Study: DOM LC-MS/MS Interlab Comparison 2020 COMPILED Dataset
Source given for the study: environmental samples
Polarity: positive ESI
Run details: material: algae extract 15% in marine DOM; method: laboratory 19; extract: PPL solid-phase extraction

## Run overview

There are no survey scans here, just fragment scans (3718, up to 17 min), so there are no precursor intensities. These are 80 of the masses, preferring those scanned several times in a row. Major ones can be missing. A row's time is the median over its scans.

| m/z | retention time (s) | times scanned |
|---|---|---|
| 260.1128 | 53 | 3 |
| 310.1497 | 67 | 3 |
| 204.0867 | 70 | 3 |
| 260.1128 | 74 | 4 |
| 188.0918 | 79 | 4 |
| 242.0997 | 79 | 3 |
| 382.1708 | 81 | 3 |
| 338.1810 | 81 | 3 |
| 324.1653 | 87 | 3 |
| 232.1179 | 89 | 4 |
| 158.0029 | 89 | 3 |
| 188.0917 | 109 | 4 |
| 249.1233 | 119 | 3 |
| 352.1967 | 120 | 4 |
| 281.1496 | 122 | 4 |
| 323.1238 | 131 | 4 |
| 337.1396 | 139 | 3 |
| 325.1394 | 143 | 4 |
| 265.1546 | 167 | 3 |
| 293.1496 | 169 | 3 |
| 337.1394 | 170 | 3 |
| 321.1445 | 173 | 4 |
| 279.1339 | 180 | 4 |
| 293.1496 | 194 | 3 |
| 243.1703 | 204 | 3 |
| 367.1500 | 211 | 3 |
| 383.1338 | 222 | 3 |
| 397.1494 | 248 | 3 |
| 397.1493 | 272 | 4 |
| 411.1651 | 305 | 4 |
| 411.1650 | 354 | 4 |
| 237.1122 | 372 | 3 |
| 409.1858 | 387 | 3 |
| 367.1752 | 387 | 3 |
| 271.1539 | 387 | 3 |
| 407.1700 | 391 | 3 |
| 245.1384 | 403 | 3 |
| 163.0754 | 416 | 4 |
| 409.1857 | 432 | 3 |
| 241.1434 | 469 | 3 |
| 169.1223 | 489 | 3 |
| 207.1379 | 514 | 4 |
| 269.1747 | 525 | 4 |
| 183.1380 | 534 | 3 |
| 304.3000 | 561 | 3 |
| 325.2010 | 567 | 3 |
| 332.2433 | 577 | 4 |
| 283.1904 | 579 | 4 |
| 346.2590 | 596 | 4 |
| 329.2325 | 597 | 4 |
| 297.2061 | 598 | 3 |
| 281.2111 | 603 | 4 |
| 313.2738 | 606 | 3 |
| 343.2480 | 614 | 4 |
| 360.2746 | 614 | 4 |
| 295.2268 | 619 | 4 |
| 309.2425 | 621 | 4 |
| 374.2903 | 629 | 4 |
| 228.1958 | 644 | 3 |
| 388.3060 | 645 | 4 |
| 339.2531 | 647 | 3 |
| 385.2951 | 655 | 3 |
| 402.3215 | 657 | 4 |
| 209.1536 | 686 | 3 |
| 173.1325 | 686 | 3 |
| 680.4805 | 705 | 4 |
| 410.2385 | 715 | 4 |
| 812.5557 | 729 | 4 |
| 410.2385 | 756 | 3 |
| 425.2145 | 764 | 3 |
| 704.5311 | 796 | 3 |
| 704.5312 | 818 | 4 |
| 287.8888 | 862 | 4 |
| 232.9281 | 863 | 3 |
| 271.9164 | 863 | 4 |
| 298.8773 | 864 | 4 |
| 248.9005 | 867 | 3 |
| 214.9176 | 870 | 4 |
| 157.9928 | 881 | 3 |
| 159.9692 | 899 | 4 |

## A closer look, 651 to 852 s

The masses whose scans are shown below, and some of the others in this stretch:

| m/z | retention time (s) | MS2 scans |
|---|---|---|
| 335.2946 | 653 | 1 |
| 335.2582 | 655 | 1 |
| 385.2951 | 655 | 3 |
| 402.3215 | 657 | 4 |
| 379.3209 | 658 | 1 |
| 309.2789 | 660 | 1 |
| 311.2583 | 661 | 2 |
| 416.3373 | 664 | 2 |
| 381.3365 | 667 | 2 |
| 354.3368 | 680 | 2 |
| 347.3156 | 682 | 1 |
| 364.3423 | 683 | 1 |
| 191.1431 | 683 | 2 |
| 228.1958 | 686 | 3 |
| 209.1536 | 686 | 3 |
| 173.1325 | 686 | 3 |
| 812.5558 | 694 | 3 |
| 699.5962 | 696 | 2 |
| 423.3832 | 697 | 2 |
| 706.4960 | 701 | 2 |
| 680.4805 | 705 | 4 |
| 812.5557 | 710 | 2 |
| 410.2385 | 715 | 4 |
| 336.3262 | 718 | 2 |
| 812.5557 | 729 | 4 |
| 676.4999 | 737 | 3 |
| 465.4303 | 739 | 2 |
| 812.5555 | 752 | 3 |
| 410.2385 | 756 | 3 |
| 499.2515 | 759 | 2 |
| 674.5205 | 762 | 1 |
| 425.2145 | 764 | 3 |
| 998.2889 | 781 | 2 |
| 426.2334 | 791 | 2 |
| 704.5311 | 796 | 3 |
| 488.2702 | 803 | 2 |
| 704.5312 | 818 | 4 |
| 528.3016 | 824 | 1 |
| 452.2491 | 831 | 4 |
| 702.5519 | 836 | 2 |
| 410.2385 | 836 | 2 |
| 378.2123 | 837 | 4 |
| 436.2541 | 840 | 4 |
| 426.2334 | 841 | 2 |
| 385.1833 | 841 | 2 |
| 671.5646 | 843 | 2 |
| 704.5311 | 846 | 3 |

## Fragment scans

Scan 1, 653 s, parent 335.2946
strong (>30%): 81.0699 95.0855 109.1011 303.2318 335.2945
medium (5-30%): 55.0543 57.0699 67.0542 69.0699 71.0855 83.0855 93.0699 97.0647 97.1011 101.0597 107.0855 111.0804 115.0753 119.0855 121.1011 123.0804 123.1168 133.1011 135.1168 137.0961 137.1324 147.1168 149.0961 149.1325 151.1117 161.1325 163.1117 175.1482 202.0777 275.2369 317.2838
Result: The ion is C22H39O2+.
Annotated peaks: 335.2945 C22H39O2+ (precursor); 317.2838 C22H37O+ (H2O lost); 275.2369 C19H31O+ (C3H8O lost); 175.1482 C13H19+; 163.1117 C11H15O+; 161.1325 C12H17+; 151.1117 C10H15O+; 149.1325 C11H17+; 149.0961 C10H13O+; 147.1168 C11H15+; 137.1324 C10H17+; 137.0961 C9H13O+; 135.1168 C10H15+; 133.1011 C10H13+; 123.1168 C9H15+; 119.0855 C9H11+; 115.0753 C6H11O2+; 111.0804 C7H11O+; 109.1011 C8H13+; 107.0855 C8H11+; 101.0597 C5H9O2+; 97.1011 C7H13+; 97.0647 C6H9O+; 95.0855 C7H11+; 93.0699 C7H9+; 83.0855 C6H11+; 81.0699 C6H9+; 71.0855 C5H11+; 69.0699 C5H9+; 67.0542 C5H7+; 57.0699 C4H9+; 55.0543 C4H7+

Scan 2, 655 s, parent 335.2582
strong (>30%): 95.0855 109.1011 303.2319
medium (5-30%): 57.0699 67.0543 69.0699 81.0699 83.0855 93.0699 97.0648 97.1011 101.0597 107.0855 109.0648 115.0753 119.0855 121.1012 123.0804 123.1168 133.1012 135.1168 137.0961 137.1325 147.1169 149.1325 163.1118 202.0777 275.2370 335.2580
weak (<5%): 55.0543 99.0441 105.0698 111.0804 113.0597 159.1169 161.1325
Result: The ion is C21H35O3+.
Annotated peaks: 335.2580 C21H35O3+ (precursor); 303.2319 C20H31O2+ (CH4O lost); 275.2370 C19H31O+ (C2H4O2 lost); 163.1118 C11H15O+; 161.1325 C12H17+; 159.1169 C12H15+; 149.1325 C11H17+; 147.1169 C11H15+; 137.1325 C10H17+; 137.0961 C9H13O+; 135.1168 C10H15+; 133.1012 C10H13+; 123.1168 C9H15+; 119.0855 C9H11+; 115.0753 C6H11O2+; 113.0597 C6H9O2+; 111.0804 C7H11O+; 109.1011 C8H13+; 109.0648 C7H9O+; 107.0855 C8H11+; 105.0698 C8H9+; 101.0597 C5H9O2+; 99.0441 C5H7O2+; 97.1011 C7H13+; 97.0648 C6H9O+; 95.0855 C7H11+; 93.0699 C7H9+; 83.0855 C6H11+; 81.0699 C6H9+; 69.0699 C5H9+; 67.0543 C5H7+; 57.0699 C4H9+; 55.0543 C4H7+

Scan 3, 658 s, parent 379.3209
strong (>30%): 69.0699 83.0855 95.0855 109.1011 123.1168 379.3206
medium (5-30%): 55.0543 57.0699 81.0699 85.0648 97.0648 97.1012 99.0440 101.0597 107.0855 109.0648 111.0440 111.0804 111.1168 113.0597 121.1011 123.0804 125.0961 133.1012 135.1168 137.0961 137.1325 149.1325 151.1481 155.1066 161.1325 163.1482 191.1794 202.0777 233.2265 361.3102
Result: Best ion formula, uncertain: C24H43O3+.
Annotated peaks: 379.3206 C24H43O3+ (precursor); 361.3102 C24H41O2+ (H2O lost); 233.2265 C17H29+; 191.1794 C14H23+; 163.1482 C12H19+; 161.1325 C12H17+; 155.1066 C9H15O2+; 151.1481 C11H19+; 149.1325 C11H17+; 137.1325 C10H17+; 137.0961 C9H13O+; 135.1168 C10H15+; 133.1012 C10H13+; 125.0961 C8H13O+; 123.1168 C9H15+; 113.0597 C6H9O2+; 111.1168 C8H15+; 111.0804 C7H11O+; 111.0440 C6H7O2+; 109.1011 C8H13+; 109.0648 C7H9O+; 107.0855 C8H11+; 101.0597 C5H9O2+; 99.0440 C5H7O2+; 97.1012 C7H13+; 97.0648 C6H9O+; 95.0855 C7H11+; 85.0648 C5H9O+; 83.0855 C6H11+; 81.0699 C6H9+; 69.0699 C5H9+; 57.0699 C4H9+; 55.0543 C4H7+

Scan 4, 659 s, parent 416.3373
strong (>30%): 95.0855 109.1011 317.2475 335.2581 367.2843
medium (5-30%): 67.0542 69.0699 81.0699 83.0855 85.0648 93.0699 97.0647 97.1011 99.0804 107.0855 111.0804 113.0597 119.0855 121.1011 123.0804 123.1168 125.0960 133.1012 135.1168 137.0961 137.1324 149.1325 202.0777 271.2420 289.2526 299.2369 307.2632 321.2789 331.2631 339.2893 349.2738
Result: C23H46NO5+; most likely C23H42O5 as [M+NH4]+. No structure assigned.
Annotated peaks: 367.2843 C22H39O4+; 349.2738 C22H37O3+; 339.2893 C21H39O3+ (C2H7NO2 lost); 335.2581 C21H35O3+; 331.2631 C22H35O2+; 321.2789 C21H37O2+; 317.2475 C21H33O2+; 307.2632 C20H35O2+; 299.2369 C21H31O+; 289.2526 C20H33O+; 271.2420 C20H31+; 149.1325 C11H17+; 137.1324 C10H17+; 137.0961 C9H13O+; 135.1168 C10H15+; 133.1012 C10H13+; 125.0960 C8H13O+; 123.1168 C9H15+; 119.0855 C9H11+; 113.0597 C6H9O2+; 111.0804 C7H11O+; 109.1011 C8H13+; 107.0855 C8H11+; 99.0804 C6H11O+; 97.1011 C7H13+; 97.0647 C6H9O+; 95.0855 C7H11+; 93.0699 C7H9+; 85.0648 C5H9O+; 83.0855 C6H11+; 81.0699 C6H9+; 69.0699 C5H9+; 67.0542 C5H7+

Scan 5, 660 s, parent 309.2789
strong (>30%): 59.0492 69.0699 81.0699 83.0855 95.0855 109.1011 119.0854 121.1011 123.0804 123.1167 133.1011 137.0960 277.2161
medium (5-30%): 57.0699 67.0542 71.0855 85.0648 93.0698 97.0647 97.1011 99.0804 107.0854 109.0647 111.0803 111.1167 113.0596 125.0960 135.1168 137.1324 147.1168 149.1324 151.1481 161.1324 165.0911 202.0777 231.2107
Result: The ion is C20H37O2+.
Annotated peaks: 231.2107 C17H27+; 161.1324 C12H17+; 151.1481 C11H19+; 149.1324 C11H17+; 147.1168 C11H15+; 137.1324 C10H17+; 137.0960 C9H13O+; 135.1168 C10H15+; 133.1011 C10H13+; 125.0960 C8H13O+; 123.1167 C9H15+; 119.0854 C9H11+; 113.0596 C6H9O2+; 111.1167 C8H15+; 111.0803 C7H11O+; 109.1011 C8H13+; 109.0647 C7H9O+; 107.0854 C8H11+; 99.0804 C6H11O+; 97.1011 C7H13+; 97.0647 C6H9O+; 95.0855 C7H11+; 93.0698 C7H9+; 85.0648 C5H9O+; 83.0855 C6H11+; 81.0699 C6H9+; 71.0855 C5H11+; 69.0699 C5H9+; 67.0542 C5H7+; 59.0492 C3H7O+; 57.0699 C4H9+

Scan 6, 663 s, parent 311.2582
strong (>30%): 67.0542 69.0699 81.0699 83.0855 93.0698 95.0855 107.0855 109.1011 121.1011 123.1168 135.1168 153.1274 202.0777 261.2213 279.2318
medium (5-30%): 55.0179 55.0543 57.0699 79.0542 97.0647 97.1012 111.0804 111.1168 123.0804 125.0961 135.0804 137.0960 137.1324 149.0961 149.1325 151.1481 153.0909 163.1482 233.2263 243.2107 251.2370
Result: The ion is C19H35O3+.
Annotated peaks: 279.2318 C18H31O2+ (CH4O lost); 261.2213 C18H29O+; 251.2370 C17H31O+ (C2H4O2 lost); 243.2107 C18H27+; 233.2263 C17H29+ (C2H6O3 lost); 163.1482 C12H19+; 153.1274 C10H17O+; 153.0909 C9H13O2+; 151.1481 C11H19+; 149.1325 C11H17+; 149.0961 C10H13O+; 137.1324 C10H17+; 137.0960 C9H13O+; 135.1168 C10H15+; 135.0804 C9H11O+; 125.0961 C8H13O+; 123.1168 C9H15+; 111.1168 C8H15+; 111.0804 C7H11O+; 109.1011 C8H13+; 107.0855 C8H11+; 97.1012 C7H13+; 97.0647 C6H9O+; 95.0855 C7H11+; 93.0698 C7H9+; 83.0855 C6H11+; 81.0699 C6H9+; 79.0542 C6H7+; 69.0699 C5H9+; 67.0542 C5H7+; 57.0699 C4H9+; 55.0543 C4H7+; 55.0179 C3H3O+

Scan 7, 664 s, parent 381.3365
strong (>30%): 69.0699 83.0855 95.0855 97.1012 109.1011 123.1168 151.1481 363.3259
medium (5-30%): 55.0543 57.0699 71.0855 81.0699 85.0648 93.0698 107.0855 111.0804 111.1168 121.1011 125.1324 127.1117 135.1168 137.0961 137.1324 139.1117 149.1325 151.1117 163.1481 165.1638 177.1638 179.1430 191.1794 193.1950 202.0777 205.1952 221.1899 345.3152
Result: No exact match. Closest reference: FA 22:1 ([M+H]+ 339.3258), shifted by +42.0106 (+C2H2O). Likely C24H44O3, observed as [M+H]+. Treat the relationship as a lead only.
Annotated peaks: 363.3259 C24H43O2+ (H2O lost); 345.3152 C24H41O+ (2 H2O lost); 221.1899 C15H25O+; 205.1952 C15H25+; 191.1794 C14H23+; 179.1430 C12H19O+; 177.1638 C13H21+; 165.1638 C12H21+; 163.1481 C12H19+; 151.1481 C11H19+; 151.1117 C10H15O+; 149.1325 C11H17+; 139.1117 C9H15O+; 137.1324 C10H17+; 137.0961 C9H13O+; 135.1168 C10H15+; 127.1117 C8H15O+; 125.1324 C9H17+; 123.1168 C9H15+; 111.1168 C8H15+; 111.0804 C7H11O+; 109.1011 C8H13+; 107.0855 C8H11+; 97.1012 C7H13+; 95.0855 C7H11+; 93.0698 C7H9+; 85.0648 C5H9O+; 83.0855 C6H11+; 81.0699 C6H9+; 71.0855 C5H11+; 69.0699 C5H9+; 57.0699 C4H9+; 55.0543 C4H7+

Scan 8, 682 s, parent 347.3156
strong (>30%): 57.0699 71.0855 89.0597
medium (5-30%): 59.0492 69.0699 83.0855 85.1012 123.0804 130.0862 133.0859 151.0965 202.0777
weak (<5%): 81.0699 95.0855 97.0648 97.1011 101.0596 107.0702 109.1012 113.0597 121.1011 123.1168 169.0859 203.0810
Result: Tentatively 2-[2-(2-tetradecoxyethoxy)ethoxy]ethanol, CCCCCCCCCCCCCCOCCOCCOCCO or a related isomer (C20H42O4, [M+H]+). Class: Organooxygen compounds.
Chance of each structure for C20H42O4 [M+H]+: 2-[2-(2-tetradecoxyethoxy)ethoxy]ethanol, CCCCCCCCCCCCCCOCCOCCOCCO, p=0.47; other, p=0.53
Annotated peaks: 151.0965 C6H15O4+; 123.1168 C9H15+; 113.0597 C6H9O2+; 109.1012 C8H13+; 101.0596 C5H9O2+; 95.0855 C7H11+; 85.1012 C6H13+; 83.0855 C6H11+; 81.0699 C6H9+; 71.0855 C5H11+; 69.0699 C5H9+; 59.0492 C3H7O+; 57.0699 C4H9+

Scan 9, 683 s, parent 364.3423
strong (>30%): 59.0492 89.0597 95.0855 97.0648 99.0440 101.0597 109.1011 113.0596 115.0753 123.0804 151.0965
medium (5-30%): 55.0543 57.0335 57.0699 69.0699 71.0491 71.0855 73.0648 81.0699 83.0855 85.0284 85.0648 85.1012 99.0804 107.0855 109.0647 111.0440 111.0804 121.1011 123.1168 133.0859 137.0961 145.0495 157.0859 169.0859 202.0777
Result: Comes out with scan 8, and together they fit one molecule, C20H42O4, as [M+H]+ there and [M+NH4]+ here. Tentatively 2-[2-(2-tetradecoxyethoxy)ethoxy]ethanol, CCCCCCCCCCCCCCOCCOCCOCCO or a related isomer (C20H42O4, [M+NH4]+). Class: Organooxygen compounds. A better scan would help confirm this.
Annotated peaks: 151.0965 C6H15O4+; 137.0961 C9H13O+; 123.1168 C9H15+; 115.0753 C6H11O2+; 113.0596 C6H9O2+; 111.0804 C7H11O+; 109.1011 C8H13+; 109.0647 C7H9O+; 107.0855 C8H11+; 101.0597 C5H9O2+; 99.0804 C6H11O+; 99.0440 C5H7O2+; 97.0648 C6H9O+; 95.0855 C7H11+; 85.1012 C6H13+; 85.0648 C5H9O+; 85.0284 C4H5O2+; 83.0855 C6H11+; 81.0699 C6H9+; 73.0648 C4H9O+; 71.0855 C5H11+; 71.0491 C4H7O+; 69.0699 C5H9+; 59.0492 C3H7O+; 57.0699 C4H9+; 57.0335 C3H5O+; 55.0543 C4H7+

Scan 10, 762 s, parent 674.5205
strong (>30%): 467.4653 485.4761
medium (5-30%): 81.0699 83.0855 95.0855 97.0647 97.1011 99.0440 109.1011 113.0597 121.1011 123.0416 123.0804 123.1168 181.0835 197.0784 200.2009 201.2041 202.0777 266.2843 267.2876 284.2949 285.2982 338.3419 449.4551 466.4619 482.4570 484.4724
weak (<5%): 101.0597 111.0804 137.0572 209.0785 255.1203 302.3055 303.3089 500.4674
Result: The ion is C37H72NO9+. A better scan would help confirm this.

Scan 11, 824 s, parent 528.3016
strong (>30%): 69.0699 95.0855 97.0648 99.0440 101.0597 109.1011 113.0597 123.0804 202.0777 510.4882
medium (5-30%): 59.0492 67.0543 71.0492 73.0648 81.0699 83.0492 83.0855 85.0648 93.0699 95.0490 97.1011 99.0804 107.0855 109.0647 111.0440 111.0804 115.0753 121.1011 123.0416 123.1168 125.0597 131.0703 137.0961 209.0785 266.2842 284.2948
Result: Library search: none. No confident formula. By mass alone: 137.0961 C9H13O+, 131.0703 C6H11O3+, 125.0597 C7H9O2+, 123.1168 C9H15+, 115.0753 C6H11O2+, 113.0597 C6H9O2+, 111.0804 C7H11O+, 111.0440 C6H7O2+, 109.1011 C8H13+, 109.0647 C7H9O+, 107.0855 C8H11+, 101.0597 C5H9O2+, 99.0804 C6H11O+, 99.0440 C5H7O2+, 97.1011 C7H13+, 97.0648 C6H9O+, 95.0855 C7H11+, 95.0490 C6H7O+, 93.0699 C7H9+, 85.0648 C5H9O+, 83.0855 C6H11+, 83.0492 C5H7O+, 81.0699 C6H9+, 73.0648 C4H9O+, 71.0492 C4H7O+, 69.0699 C5H9+, 67.0543 C5H7+, 59.0492 C3H7O+.

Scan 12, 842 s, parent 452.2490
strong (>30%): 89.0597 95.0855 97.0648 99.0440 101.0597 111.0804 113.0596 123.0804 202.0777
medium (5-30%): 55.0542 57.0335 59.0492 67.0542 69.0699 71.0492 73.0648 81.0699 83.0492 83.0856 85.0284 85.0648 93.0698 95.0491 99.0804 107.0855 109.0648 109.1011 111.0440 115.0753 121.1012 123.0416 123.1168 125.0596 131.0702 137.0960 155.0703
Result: Best ion formula, uncertain: C20H38NO10+. Another ion of the same compound would help confirm this.
Annotated peaks: 155.0703 C8H11O3+; 137.0960 C9H13O+; 131.0702 C6H11O3+; 125.0596 C7H9O2+; 123.1168 C9H15+; 115.0753 C6H11O2+; 113.0596 C6H9O2+; 111.0804 C7H11O+; 111.0440 C6H7O2+; 109.1011 C8H13+; 109.0648 C7H9O+; 107.0855 C8H11+; 101.0597 C5H9O2+; 99.0804 C6H11O+; 99.0440 C5H7O2+; 97.0648 C6H9O+; 95.0855 C7H11+; 95.0491 C6H7O+; 93.0698 C7H9+; 89.0597 C4H9O2+; 85.0648 C5H9O+; 85.0284 C4H5O2+; 83.0856 C6H11+; 83.0492 C5H7O+; 81.0699 C6H9+; 73.0648 C4H9O+; 71.0492 C4H7O+; 69.0699 C5H9+; 67.0542 C5H7+; 59.0492 C3H7O+; 57.0335 C3H5O+; 55.0542 C4H7+

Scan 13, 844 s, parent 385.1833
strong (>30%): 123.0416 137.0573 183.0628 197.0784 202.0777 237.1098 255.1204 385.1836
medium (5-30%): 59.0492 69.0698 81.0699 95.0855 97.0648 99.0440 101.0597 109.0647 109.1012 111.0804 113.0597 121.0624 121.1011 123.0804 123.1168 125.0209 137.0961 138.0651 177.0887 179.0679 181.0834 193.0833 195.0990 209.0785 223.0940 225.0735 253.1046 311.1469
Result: Best ion formula, uncertain: C17H30NaO8+.
Annotated peaks: 385.1836 C17H30NaO8+ (precursor); 311.1469 C14H24NaO6+ (C3H6O2 lost); 255.1204 C11H20NaO5+; 253.1046 C11H18NaO5+; 237.1098 C11H18NaO4+; 225.0735 C9H14NaO5+; 223.0940 C10H16NaO4+; 209.0785 C9H14NaO4+; 197.0784 C8H14NaO4+; 195.0990 C9H16NaO3+; 193.0833 C9H14NaO3+; 183.0628 C7H12NaO4+; 181.0834 C8H14NaO3+; 179.0679 C8H12NaO3+; 177.0887 C9H14NaO2+; 137.0961 C9H13O+; 137.0573 C6H10NaO2+; 125.0209 C4H6NaO3+; 123.1168 C9H15+; 123.0416 C5H8NaO2+; 121.0624 C6H10NaO+; 113.0597 C6H9O2+; 111.0804 C7H11O+; 109.1012 C8H13+; 109.0647 C7H9O+; 101.0597 C5H9O2+; 99.0440 C5H7O2+; 97.0648 C6H9O+; 95.0855 C7H11+; 81.0699 C6H9+; 69.0698 C5H9+; 59.0492 C3H7O+

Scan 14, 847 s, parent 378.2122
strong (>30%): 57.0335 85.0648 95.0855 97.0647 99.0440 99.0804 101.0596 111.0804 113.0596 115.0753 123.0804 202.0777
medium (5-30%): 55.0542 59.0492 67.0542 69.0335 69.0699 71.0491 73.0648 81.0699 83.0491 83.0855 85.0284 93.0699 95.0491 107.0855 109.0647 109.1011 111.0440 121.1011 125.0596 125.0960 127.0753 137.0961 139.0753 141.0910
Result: Best ion formula, uncertain: C17H32NO8+.
Annotated peaks: 141.0910 C8H13O2+; 139.0753 C8H11O2+; 137.0961 C9H13O+; 127.0753 C7H11O2+; 125.0960 C8H13O+; 125.0596 C7H9O2+; 115.0753 C6H11O2+; 113.0596 C6H9O2+; 111.0804 C7H11O+; 111.0440 C6H7O2+; 109.1011 C8H13+; 109.0647 C7H9O+; 107.0855 C8H11+; 101.0596 C5H9O2+; 99.0804 C6H11O+; 99.0440 C5H7O2+; 97.0647 C6H9O+; 95.0855 C7H11+; 95.0491 C6H7O+; 93.0699 C7H9+; 85.0648 C5H9O+; 85.0284 C4H5O2+; 83.0855 C6H11+; 83.0491 C5H7O+; 81.0699 C6H9+; 73.0648 C4H9O+; 71.0491 C4H7O+; 69.0699 C5H9+; 69.0335 C4H5O+; 67.0542 C5H7+; 59.0492 C3H7O+; 57.0335 C3H5O+; 55.0542 C4H7+

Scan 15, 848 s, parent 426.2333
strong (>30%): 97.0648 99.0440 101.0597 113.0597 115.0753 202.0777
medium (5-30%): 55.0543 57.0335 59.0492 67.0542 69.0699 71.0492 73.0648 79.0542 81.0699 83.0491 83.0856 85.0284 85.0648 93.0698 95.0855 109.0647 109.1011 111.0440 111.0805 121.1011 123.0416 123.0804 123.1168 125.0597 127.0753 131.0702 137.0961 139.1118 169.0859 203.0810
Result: C18H36NO10+; most likely C18H32O10 as [M+NH4]+. No structure assigned.
Annotated peaks: 169.0859 C9H13O3+; 139.1118 C9H15O+; 137.0961 C9H13O+; 131.0702 C6H11O3+; 127.0753 C7H11O2+; 125.0597 C7H9O2+; 123.1168 C9H15+; 115.0753 C6H11O2+; 113.0597 C6H9O2+; 111.0805 C7H11O+; 111.0440 C6H7O2+; 109.1011 C8H13+; 109.0647 C7H9O+; 101.0597 C5H9O2+; 99.0440 C5H7O2+; 97.0648 C6H9O+; 95.0855 C7H11+; 93.0698 C7H9+; 85.0648 C5H9O+; 85.0284 C4H5O2+; 83.0856 C6H11+; 83.0491 C5H7O+; 81.0699 C6H9+; 79.0542 C6H7+; 73.0648 C4H9O+; 71.0492 C4H7O+; 69.0699 C5H9+; 67.0542 C5H7+; 59.0492 C3H7O+; 57.0335 C3H5O+; 55.0543 C4H7+

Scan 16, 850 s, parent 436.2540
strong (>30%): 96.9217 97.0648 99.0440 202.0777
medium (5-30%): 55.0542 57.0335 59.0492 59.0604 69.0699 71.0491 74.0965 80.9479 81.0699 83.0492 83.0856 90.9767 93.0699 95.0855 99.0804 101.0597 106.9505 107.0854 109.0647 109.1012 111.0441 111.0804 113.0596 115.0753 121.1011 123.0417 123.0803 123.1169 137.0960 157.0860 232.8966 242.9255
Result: C20H38NO9+; most likely C20H34O9 as [M+NH4]+. No structure assigned. A better scan would help confirm this.
Annotated peaks: 157.0860 C8H13O3+; 137.0960 C9H13O+; 123.1169 C9H15+; 115.0753 C6H11O2+; 113.0596 C6H9O2+; 111.0804 C7H11O+; 111.0441 C6H7O2+; 109.1012 C8H13+; 109.0647 C7H9O+; 107.0854 C8H11+; 101.0597 C5H9O2+; 99.0804 C6H11O+; 99.0440 C5H7O2+; 97.0648 C6H9O+; 95.0855 C7H11+; 93.0699 C7H9+; 83.0856 C6H11+; 83.0492 C5H7O+; 81.0699 C6H9+; 71.0491 C4H7O+; 69.0699 C5H9+; 59.0492 C3H7O+; 57.0335 C3H5O+; 55.0542 C4H7+

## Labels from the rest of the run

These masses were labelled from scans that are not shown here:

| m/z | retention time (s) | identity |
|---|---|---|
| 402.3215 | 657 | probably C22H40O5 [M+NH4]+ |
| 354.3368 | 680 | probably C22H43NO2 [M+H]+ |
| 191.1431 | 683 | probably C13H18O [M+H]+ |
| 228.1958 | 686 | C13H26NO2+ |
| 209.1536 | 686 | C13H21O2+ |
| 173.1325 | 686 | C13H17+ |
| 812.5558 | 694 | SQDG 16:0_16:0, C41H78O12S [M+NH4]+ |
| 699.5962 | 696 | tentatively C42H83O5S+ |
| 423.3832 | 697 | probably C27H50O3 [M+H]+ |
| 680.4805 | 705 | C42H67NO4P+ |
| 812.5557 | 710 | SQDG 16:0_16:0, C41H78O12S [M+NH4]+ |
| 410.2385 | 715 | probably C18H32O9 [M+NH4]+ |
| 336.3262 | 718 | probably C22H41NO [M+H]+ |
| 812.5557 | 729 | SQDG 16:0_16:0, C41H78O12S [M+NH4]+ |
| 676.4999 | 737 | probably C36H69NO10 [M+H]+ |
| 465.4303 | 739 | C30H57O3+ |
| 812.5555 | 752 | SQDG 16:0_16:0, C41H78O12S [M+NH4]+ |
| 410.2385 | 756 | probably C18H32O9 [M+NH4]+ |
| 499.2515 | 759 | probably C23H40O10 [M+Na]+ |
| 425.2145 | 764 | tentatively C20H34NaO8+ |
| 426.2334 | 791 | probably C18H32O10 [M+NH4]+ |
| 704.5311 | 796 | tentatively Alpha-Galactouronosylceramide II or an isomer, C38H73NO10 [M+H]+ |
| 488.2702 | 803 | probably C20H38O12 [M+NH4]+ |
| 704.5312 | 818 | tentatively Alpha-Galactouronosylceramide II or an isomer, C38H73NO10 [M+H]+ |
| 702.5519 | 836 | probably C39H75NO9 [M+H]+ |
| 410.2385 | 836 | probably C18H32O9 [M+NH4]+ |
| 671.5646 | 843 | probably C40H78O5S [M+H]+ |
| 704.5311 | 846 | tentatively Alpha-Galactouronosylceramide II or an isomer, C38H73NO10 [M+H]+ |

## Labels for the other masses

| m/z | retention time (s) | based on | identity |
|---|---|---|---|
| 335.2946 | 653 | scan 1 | C22H39O2+ |
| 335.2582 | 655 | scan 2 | C21H35O3+ |
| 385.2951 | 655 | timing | probably [M+H]+ of the molecule that gives 402.3215 (C22H40O5) |
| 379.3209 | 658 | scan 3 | tentatively C24H43O3+ |
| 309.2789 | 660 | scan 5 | C20H37O2+ |
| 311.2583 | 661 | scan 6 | C19H35O3+ |
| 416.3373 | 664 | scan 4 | probably C23H42O5 [M+NH4]+ |
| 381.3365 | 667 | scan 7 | probably C24H44O3 [M+H]+ |
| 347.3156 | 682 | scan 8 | tentatively 2-[2-(2-tetradecoxyethoxy)ethoxy]ethanol or an isomer, C20H42O4 [M+H]+, usually a lab contaminant |
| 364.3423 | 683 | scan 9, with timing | probably [M+NH4]+ of the molecule that gives 347.3156 (tentatively 2-[2-(2-tetradecoxyethoxy)ethoxy]ethanol or an isomer), usually a lab contaminant |
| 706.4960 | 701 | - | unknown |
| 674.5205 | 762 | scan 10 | probably C37H72NO9+ |
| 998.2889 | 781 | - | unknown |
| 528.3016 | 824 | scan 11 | unknown |
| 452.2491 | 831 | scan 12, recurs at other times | tentatively C20H38NO10+ (perhaps background, or a peak's tail) |
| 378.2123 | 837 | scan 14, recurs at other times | tentatively C17H32NO8+ (perhaps background, or a peak's tail) |
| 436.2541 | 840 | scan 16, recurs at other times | probably C20H34O9 [M+NH4]+ (perhaps background, or a peak's tail) |
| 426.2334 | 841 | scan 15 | probably C18H32O10 [M+NH4]+ |
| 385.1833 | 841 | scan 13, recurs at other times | tentatively C17H30NaO8+ (perhaps background, or a peak's tail) |

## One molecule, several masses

- At 657 s, 2 masses probably come from one molecule, C22H40O5: 402.3215 [M+NH4]+ and 385.2951 [M+H]+.
- At 682 s, 2 masses probably come from one molecule, tentatively 2-[2-(2-tetradecoxyethoxy)ethoxy]ethanol or an isomer (C20H42O4), usually a lab contaminant: 347.3156 [M+H]+ and 364.3423 [M+NH4]+.